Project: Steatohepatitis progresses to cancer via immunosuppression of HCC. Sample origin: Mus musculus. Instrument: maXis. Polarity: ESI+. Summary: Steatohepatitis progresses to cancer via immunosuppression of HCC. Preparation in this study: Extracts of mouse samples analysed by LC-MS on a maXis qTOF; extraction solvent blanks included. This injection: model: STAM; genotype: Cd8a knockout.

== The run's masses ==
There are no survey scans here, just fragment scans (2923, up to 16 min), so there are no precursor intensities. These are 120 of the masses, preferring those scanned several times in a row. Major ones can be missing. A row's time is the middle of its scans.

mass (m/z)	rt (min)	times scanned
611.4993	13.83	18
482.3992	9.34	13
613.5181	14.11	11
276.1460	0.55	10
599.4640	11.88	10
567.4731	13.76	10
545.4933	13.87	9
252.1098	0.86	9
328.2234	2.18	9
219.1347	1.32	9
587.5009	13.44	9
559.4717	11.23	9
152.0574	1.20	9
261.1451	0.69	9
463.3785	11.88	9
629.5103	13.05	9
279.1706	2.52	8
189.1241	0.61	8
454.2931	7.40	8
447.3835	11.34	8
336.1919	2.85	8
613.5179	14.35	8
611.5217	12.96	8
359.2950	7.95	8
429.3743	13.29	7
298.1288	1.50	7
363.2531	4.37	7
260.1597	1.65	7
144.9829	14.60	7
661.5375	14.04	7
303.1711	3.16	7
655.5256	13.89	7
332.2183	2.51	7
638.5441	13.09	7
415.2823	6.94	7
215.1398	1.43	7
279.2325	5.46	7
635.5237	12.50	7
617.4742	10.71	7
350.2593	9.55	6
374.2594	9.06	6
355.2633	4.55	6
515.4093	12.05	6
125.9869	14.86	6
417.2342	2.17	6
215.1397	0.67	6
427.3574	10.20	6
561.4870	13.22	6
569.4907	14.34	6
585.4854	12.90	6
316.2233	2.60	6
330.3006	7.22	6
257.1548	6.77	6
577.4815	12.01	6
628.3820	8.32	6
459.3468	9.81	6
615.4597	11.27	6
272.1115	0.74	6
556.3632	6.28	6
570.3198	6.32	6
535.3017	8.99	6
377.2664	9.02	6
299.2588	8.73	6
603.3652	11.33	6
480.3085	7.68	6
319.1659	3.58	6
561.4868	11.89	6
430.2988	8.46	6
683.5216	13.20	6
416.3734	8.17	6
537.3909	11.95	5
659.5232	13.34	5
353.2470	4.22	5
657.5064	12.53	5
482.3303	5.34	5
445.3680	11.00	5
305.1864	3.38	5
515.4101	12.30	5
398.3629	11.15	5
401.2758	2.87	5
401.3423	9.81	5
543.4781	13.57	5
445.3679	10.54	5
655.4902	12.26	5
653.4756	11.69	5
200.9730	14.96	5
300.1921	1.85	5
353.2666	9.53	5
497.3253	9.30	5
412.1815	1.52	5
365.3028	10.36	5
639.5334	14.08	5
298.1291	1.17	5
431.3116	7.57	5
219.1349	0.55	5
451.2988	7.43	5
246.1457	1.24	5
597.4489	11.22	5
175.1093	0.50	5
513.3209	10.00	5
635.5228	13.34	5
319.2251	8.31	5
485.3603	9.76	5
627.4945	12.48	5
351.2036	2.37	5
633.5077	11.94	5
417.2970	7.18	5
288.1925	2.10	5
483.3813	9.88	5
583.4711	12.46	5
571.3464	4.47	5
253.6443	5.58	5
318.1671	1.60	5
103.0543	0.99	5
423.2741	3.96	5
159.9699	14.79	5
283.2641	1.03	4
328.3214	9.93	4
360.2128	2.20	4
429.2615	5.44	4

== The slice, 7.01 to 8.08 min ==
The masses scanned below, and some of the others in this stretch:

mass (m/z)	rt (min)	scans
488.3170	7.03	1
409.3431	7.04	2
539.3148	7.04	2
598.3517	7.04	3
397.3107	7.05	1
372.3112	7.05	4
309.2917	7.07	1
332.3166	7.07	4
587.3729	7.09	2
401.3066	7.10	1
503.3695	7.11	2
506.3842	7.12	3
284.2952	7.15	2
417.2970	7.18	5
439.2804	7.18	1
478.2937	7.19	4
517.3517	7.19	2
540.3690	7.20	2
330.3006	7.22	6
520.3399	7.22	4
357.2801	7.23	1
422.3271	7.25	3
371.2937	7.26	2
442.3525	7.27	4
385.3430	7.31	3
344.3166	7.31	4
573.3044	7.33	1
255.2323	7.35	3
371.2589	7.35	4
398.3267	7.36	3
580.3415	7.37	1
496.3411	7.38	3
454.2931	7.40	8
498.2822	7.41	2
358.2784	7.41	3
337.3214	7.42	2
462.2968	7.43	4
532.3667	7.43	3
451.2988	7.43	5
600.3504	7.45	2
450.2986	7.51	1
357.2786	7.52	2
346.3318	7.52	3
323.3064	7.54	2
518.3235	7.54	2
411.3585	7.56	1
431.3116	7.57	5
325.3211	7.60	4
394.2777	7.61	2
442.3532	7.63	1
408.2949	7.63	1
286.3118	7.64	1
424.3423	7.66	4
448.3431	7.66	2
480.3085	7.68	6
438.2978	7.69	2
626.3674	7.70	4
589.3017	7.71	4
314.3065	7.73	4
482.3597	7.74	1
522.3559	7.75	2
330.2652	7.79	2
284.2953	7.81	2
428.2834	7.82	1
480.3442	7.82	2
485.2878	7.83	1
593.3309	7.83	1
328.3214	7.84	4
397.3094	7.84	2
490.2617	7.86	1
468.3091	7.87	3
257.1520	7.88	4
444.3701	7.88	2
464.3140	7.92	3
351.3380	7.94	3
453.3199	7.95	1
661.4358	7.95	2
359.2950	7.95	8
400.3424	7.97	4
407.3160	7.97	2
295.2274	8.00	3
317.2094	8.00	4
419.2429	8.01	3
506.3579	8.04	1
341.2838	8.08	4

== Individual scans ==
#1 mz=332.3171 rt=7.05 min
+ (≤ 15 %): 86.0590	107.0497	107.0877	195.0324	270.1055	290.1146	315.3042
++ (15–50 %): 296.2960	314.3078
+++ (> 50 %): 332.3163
Composition C19H42NO3+; not identified further. A better scan would help confirm this.

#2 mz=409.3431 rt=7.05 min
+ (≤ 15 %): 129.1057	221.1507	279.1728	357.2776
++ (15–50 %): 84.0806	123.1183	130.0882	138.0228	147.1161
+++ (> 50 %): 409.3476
Fragments with one fitting formula: 147.1161 C11H15+, 84.0806 C5H10N+. No confident formula. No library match.

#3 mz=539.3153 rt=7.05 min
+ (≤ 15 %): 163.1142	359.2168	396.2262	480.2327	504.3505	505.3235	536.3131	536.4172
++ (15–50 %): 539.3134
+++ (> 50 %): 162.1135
No confident formula. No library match.

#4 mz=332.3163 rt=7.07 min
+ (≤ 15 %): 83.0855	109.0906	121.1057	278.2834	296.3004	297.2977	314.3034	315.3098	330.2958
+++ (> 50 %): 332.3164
Best ion formula, uncertain: C19H42NO3+.

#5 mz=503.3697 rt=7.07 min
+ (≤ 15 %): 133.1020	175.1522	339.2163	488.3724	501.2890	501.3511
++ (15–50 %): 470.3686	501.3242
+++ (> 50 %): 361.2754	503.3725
No confident formula. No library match.

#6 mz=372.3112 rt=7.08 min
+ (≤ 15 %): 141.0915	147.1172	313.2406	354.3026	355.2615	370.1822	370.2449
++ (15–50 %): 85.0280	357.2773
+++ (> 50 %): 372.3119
Best ion formula, uncertain: C21H42NO4+.

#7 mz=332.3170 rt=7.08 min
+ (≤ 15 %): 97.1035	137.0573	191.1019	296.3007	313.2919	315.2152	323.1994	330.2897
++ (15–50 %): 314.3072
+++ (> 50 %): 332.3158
Best ion formula, uncertain: C19H42NO3+. A better scan would help confirm this.

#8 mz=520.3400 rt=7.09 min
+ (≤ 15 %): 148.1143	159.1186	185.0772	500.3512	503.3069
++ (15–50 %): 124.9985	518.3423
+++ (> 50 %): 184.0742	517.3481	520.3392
Composition C26H51NO7P+; not identified further.

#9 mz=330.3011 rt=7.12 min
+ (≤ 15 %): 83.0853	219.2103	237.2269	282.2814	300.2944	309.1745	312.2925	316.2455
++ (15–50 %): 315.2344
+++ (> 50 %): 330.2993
Composition C19H40NO3+; not identified further. A better scan would help confirm this.

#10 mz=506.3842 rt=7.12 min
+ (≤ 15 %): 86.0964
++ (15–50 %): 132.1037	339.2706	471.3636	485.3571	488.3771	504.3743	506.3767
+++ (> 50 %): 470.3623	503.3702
C30H52NO5+; most likely C30H51NO5 as [M+H]+. No structure assigned. Much of the strong signal is not assigned to this ion.

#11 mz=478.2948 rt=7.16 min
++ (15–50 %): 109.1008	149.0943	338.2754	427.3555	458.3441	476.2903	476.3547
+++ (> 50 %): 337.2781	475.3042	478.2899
Composition C23H45NO7P+; not identified further. A better scan would help confirm this. Much of the strong signal is not assigned to this ion.

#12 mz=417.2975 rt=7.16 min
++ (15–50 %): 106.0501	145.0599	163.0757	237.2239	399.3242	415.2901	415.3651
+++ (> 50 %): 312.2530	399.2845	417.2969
C21H41N2O6+; most likely C21H40N2O6 as [M+H]+. No structure assigned. A better scan would help confirm this.
Peak assignments:
  106.0501 C3H8NO3+
  145.0599 C5H9N2O3+
  163.0757 C10H11O2+
  312.2530 C18H34NO3+ loss of C3H7NO3
  399.2845 C21H39N2O5+ loss of H2O
  417.2969 C21H41N2O6+ precursor
Candidates for C21H40N2O6 [M+H]+, with the chance of each:
  0.10 CCCCCCCCCCCCCC(O)CC(=O)NCC(=O)NC(CO)C(=O)O (in silico)
  0.04 CC(C)CCCCCCCCCCC(O)CC(=O)NCC(=O)NC(CO)C(=O)O (in silico)
  0.86 none of these

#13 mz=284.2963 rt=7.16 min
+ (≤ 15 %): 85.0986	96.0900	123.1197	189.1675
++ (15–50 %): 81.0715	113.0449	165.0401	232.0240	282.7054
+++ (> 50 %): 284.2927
No confident formula. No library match.

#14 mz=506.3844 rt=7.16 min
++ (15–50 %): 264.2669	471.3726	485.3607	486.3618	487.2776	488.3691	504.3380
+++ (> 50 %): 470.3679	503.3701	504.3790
Best ion formula, uncertain: C30H52NO5+. Much of the strong signal is not assigned to this ion.

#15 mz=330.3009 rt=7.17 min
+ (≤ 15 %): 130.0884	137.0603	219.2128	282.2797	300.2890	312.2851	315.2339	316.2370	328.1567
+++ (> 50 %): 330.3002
Composition C19H40NO3+; not identified further.

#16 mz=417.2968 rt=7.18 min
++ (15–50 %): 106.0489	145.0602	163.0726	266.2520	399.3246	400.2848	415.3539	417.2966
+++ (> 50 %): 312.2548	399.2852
Best ion formula, uncertain: C21H41N2O6+. A better scan would help confirm this.

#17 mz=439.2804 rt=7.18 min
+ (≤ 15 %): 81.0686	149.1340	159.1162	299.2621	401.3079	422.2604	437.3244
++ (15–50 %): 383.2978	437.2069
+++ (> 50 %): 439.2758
Comes out with scan 12, and the two masses fit one molecule, C21H40N2O6, as [M+H]+ there and [M+Na]+ here. Without that clue: Fragments with one fitting formula: 159.1162 C12H15+. No confident formula. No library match.

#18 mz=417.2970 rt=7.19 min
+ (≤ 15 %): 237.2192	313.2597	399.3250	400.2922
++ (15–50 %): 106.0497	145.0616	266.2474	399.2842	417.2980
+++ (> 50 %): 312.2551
Best ion formula, uncertain: C21H41N2O6+. A better scan would help confirm this.

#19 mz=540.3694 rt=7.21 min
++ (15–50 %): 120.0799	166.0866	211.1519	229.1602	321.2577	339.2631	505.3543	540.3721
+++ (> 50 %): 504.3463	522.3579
C33H50NO5+; most likely C33H49NO5 as [M+H]+. No structure assigned. Class: Steroids and steroid derivatives.
Peak assignments:
  120.0799 C8H10N+
  166.0866 C9H12NO2+
  321.2577 C24H33+
  504.3463 C33H46NO3+ loss of 2 H2O
  505.3543 C33H47NO3+•
  522.3579 C33H48NO4+ loss of H2O
  540.3721 C33H50NO5+ precursor
Candidates for C33H49NO5 [M+H]+, with the chance of each:
  0.05 Phenylalanine conjugated chenodeoxycholic acid, CC(CCC(=O)NC(Cc1ccccc1)C(=O)O)C1CCC2C3C(O)CC4CC(O)CCC4(C)C3CCC12C
  0.04 COC(=O)C(NC(=O)CCC(C)C1CCC2C3CCC4CC(O)CCC4(C)C3CC(O)C12C)c1ccccc1
  0.03 Phe-DCA, CC(CCC(=O)NC(Cc1ccccc1)C(=O)O)C1CCC2C3CCC4CC(O)CCC4(C)C3CC(O)C12C
  0.88 none of these

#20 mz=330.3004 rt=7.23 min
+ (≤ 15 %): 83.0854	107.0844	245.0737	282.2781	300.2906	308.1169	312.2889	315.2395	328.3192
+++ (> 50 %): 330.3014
Composition C19H40NO3+; not identified further.

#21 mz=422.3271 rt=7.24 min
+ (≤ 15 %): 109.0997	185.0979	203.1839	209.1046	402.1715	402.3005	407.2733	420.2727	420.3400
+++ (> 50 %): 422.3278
Composition C25H44NO4+; not identified further. A better scan would help confirm this.

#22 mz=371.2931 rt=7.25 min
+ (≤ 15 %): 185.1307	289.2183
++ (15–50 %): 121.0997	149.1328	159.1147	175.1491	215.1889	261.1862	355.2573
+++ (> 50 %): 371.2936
Best ion formula, uncertain: C25H39O2+. A better scan would help confirm this.

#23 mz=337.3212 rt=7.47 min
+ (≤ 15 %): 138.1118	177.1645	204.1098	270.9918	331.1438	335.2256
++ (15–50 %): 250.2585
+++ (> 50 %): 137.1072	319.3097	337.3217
Composition C21H41N2O+; not identified further.
Peak assignments:
  137.1072 C8H13N2+
  177.1645 C13H21+ loss of C8H20N2O
  319.3097 C21H39N2+ loss of H2O
  337.3217 C21H41N2O+ precursor

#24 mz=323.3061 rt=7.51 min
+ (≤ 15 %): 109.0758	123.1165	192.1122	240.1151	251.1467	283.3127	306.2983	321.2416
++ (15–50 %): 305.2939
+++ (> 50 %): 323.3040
C20H39N2O+; most likely C20H38N2O as [M+H]+. No structure assigned.
Peak assignments:
  109.0758 C6H9N2+
  123.1165 C9H15+
  305.2939 C20H37N2+ loss of H2O
  323.3040 C20H39N2O+ precursor

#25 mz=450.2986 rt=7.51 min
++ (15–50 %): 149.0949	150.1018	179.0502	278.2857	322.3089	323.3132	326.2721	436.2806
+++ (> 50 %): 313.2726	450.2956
Best ion formula, uncertain: C22H45NO6P+. A better scan would help confirm this.

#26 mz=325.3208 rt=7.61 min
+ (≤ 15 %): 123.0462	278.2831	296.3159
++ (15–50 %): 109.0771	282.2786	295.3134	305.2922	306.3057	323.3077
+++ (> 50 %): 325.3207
Best ion formula, uncertain: C20H41N2O+. A better scan would help confirm this.

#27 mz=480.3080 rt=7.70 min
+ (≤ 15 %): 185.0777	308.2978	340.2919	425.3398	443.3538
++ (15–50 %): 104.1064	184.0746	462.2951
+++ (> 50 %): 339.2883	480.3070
Composition C23H47NO7P+; not identified further. Class: Glycerophospholipids.
Peak assignments:
  104.1064 C5H14NO+
  339.2883 C21H39O3+ loss of C2H8NO4P
  480.3070 C23H47NO7P+ precursor

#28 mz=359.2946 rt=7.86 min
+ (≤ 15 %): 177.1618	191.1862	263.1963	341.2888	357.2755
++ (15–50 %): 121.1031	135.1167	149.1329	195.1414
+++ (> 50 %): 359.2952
Composition C24H39O2+; not identified further.

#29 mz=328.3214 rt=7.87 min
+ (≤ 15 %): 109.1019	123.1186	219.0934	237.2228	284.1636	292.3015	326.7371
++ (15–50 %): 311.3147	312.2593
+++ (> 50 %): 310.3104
C20H42NO2+; most likely C20H41NO2 as [M+H]+. No structure assigned.
Peak assignments:
  109.1019 C8H13+
  310.3104 C20H40NO+ loss of H2O

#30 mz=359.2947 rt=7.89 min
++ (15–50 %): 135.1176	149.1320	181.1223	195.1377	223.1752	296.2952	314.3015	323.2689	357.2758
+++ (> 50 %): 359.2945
Composition C24H39O2+; not identified further.

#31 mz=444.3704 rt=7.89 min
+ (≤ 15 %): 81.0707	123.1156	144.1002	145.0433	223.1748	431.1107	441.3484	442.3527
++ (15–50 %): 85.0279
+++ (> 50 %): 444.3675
Best ion formula, uncertain: C25H50NO5+. A better scan would help confirm this.
Peak assignments:
  81.0707 C6H9+
  85.0279 C4H5O2+
  444.3675 C25H50NO5+ precursor

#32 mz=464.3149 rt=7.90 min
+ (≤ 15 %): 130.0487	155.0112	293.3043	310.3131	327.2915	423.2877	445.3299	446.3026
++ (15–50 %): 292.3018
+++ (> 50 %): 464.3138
Composition C23H47NO6P+; not identified further. A better scan would help confirm this.

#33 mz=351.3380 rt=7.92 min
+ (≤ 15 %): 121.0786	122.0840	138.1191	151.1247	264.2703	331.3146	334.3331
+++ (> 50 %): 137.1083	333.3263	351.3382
Best ion formula, uncertain: C22H43N2O+. A better scan would help confirm this.
Peak assignments:
  333.3263 C22H41N2+ loss of H2O
  351.3382 C22H43N2O+ precursor

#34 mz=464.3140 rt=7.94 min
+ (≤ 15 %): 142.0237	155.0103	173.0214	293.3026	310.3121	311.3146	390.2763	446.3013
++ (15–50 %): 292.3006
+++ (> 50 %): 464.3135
A weak lead: LPE O-18:2, C23H46NO6P, [M+H]+. A better scan would help confirm this.
Peak assignments:
  155.0103 C3H8O5P+
  173.0214 C3H10O6P+
  292.3006 C20H38N+ loss of C3H9O6P
  390.2763 C20H41NO4P+ loss of C3H6O2
  446.3013 C23H45NO5P+ loss of H2O
  464.3135 C23H47NO6P+ precursor

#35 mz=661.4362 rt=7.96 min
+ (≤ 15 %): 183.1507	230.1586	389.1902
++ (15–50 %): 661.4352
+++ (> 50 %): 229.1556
Best ion formula, uncertain: C36H61N4O5S+. A better scan would help confirm this.

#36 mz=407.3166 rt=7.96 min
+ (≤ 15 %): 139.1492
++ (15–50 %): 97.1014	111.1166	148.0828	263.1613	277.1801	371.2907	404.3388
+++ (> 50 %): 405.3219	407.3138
Fragments with one fitting formula: 111.1166 C8H15+, 97.1014 C7H13+. No confident formula. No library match.

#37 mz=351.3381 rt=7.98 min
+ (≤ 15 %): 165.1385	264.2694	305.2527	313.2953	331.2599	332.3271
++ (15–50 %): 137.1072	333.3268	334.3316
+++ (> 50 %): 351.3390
Mass differences fit H2O to 333.3268. Fragments with one fitting formula: 165.1385 C10H17N2+, 137.1072 C8H13N2+. No confident formula. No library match.

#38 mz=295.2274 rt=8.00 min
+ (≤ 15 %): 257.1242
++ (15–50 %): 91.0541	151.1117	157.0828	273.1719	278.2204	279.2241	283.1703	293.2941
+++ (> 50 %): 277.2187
Best ion formula, uncertain: C18H31O3+. Much of the strong signal is not assigned to this ion.

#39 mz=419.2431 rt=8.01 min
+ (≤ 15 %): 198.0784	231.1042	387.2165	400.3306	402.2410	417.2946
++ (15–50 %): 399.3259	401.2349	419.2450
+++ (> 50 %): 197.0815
C24H35O6+; most likely C24H34O6 as [M+H]+. No structure assigned.
Peak assignments:
  197.0815 C10H13O4+
  387.2165 C23H31O5+ loss of CH4O
  419.2450 C24H35O6+ precursor
Candidates for C24H34O6 [M+H]+, with the chance of each:
  0.10 Mexrenoic acid, COC(=O)C1CC2=CC(=O)CCC2(C)C2CCC3(C)C(CCC3(O)CCC(=O)O)C12
  0.90 none of these

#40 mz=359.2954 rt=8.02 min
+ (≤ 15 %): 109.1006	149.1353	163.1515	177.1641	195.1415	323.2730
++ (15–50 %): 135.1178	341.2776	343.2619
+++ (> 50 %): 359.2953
[M+H-H2O]+ of C24H40O3; best candidate, uncertain: Lithocholic acid, CC(CCC(=O)O)C1CCC2C3CCC4CC(O)CCC4(C)C3CCC12C.

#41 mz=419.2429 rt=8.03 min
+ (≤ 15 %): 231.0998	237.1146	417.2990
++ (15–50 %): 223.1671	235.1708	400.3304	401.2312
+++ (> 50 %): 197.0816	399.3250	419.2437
Composition C24H35O6+; not identified further.

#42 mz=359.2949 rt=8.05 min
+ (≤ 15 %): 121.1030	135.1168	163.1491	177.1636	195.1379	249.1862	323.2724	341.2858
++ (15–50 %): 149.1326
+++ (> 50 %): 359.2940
[M+H-H2O]+ of C24H40O3; best candidate, uncertain: Lithocholic acid, CC(CCC(=O)O)C1CCC2C3CCC4CC(O)CCC4(C)C3CCC12C. Class: Steroids and steroid derivatives.
Peak assignments:
  135.1168 C10H15+
  149.1326 C11H17+
  177.1636 C13H21+ loss of C11H18O2
  195.1379 C12H19O2+ loss of C12H20
  323.2724 C24H35+ loss of 2 H2O
  359.2940 C24H39O2+ precursor
Candidates for C24H40O3 [M+H-H2O]+, with the chance of each:
  0.53 Lithocholic acid, CC(CCC(=O)O)C1CCC2C3CCC4CC(O)CCC4(C)C3CCC12C
  0.04 CC(CCC(=O)O)C1CCC2C3CCC4(O)CCCCC4(C)C3CCC12C
  0.04 CC(CCC(=O)O)C1CCC2C3CCC4CCCC(O)C4(C)C3CCC12C
  0.39 none of these

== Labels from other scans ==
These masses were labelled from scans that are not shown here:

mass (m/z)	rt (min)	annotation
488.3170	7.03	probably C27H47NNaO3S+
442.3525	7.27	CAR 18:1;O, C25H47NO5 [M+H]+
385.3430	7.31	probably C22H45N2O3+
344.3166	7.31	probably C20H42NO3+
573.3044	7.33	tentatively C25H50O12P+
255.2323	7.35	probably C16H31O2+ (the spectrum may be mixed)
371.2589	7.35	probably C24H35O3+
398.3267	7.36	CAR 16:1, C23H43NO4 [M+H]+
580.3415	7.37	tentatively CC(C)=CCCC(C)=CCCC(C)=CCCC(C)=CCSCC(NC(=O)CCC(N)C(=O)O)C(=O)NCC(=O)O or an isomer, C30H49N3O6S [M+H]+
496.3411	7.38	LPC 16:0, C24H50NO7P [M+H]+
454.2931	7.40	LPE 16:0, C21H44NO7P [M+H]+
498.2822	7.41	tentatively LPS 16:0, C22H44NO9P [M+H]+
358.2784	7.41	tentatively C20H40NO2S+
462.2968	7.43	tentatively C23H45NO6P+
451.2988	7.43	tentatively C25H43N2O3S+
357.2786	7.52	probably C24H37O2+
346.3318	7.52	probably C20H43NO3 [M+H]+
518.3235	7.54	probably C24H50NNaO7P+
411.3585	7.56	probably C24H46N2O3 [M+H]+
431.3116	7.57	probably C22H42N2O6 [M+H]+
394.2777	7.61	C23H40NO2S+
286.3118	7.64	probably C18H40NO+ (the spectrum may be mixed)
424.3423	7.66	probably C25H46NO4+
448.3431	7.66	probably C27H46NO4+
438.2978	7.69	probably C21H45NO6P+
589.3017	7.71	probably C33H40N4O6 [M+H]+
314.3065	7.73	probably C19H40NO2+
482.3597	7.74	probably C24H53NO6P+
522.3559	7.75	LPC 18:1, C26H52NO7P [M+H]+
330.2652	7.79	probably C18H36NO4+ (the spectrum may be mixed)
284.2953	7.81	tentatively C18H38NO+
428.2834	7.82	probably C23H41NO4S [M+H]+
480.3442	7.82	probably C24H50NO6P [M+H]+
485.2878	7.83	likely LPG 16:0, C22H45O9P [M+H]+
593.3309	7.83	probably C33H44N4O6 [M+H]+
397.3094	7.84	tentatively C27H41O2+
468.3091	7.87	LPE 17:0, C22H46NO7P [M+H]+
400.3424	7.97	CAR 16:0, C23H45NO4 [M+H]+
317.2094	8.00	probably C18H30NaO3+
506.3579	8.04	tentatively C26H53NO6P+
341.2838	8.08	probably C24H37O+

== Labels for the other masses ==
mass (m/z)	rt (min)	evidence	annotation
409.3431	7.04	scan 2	no label
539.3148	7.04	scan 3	no label
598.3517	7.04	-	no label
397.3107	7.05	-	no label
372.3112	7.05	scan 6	tentatively C21H42NO4+
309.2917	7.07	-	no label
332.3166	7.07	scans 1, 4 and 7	probably C19H42NO3+
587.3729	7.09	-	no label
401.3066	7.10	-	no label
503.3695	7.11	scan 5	no label
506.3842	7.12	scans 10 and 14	probably C30H51NO5 [M+H]+ (the spectrum may be mixed)
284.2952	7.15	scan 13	no label
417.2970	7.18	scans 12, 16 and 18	probably C21H40N2O6 [M+H]+
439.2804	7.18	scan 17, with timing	probably [M+Na]+ of the molecule that gives 417.2970 (C21H40N2O6)
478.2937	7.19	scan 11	probably C23H45NO7P+ (the spectrum may be mixed)
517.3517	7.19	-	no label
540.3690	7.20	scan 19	probably C33H49NO5 [M+H]+
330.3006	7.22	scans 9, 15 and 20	probably C19H40NO3+
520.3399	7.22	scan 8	probably C26H51NO7P+
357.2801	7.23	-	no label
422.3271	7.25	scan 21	probably C25H44NO4+
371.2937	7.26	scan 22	tentatively C25H39O2+
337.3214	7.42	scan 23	C21H41N2O+
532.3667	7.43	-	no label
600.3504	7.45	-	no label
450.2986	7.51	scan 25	tentatively C22H45NO6P+
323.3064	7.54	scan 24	probably C20H38N2O [M+H]+
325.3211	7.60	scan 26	tentatively C20H41N2O+
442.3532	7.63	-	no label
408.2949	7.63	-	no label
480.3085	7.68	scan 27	C23H47NO7P+
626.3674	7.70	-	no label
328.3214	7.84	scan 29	probably C20H41NO2 [M+H]+
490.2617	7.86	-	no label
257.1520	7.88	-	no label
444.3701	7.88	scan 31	tentatively C25H50NO5+
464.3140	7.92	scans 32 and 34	tentatively LPE O-18:2, C23H46NO6P [M+H]+
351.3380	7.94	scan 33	tentatively C22H43N2O+
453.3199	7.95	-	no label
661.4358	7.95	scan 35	tentatively C36H61N4O5S+
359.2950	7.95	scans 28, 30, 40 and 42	tentatively Lithocholic acid, C24H40O3 [M+H-H2O]+
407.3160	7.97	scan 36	no label
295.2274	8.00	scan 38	tentatively C18H31O3+ (the spectrum may be mixed)
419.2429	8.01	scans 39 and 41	probably C24H34O6 [M+H]+

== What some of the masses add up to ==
- At 7.18 min, 2 masses probably come from one molecule, C21H40N2O6: 417.2970 [M+H]+ and 439.2804 [M+Na]+.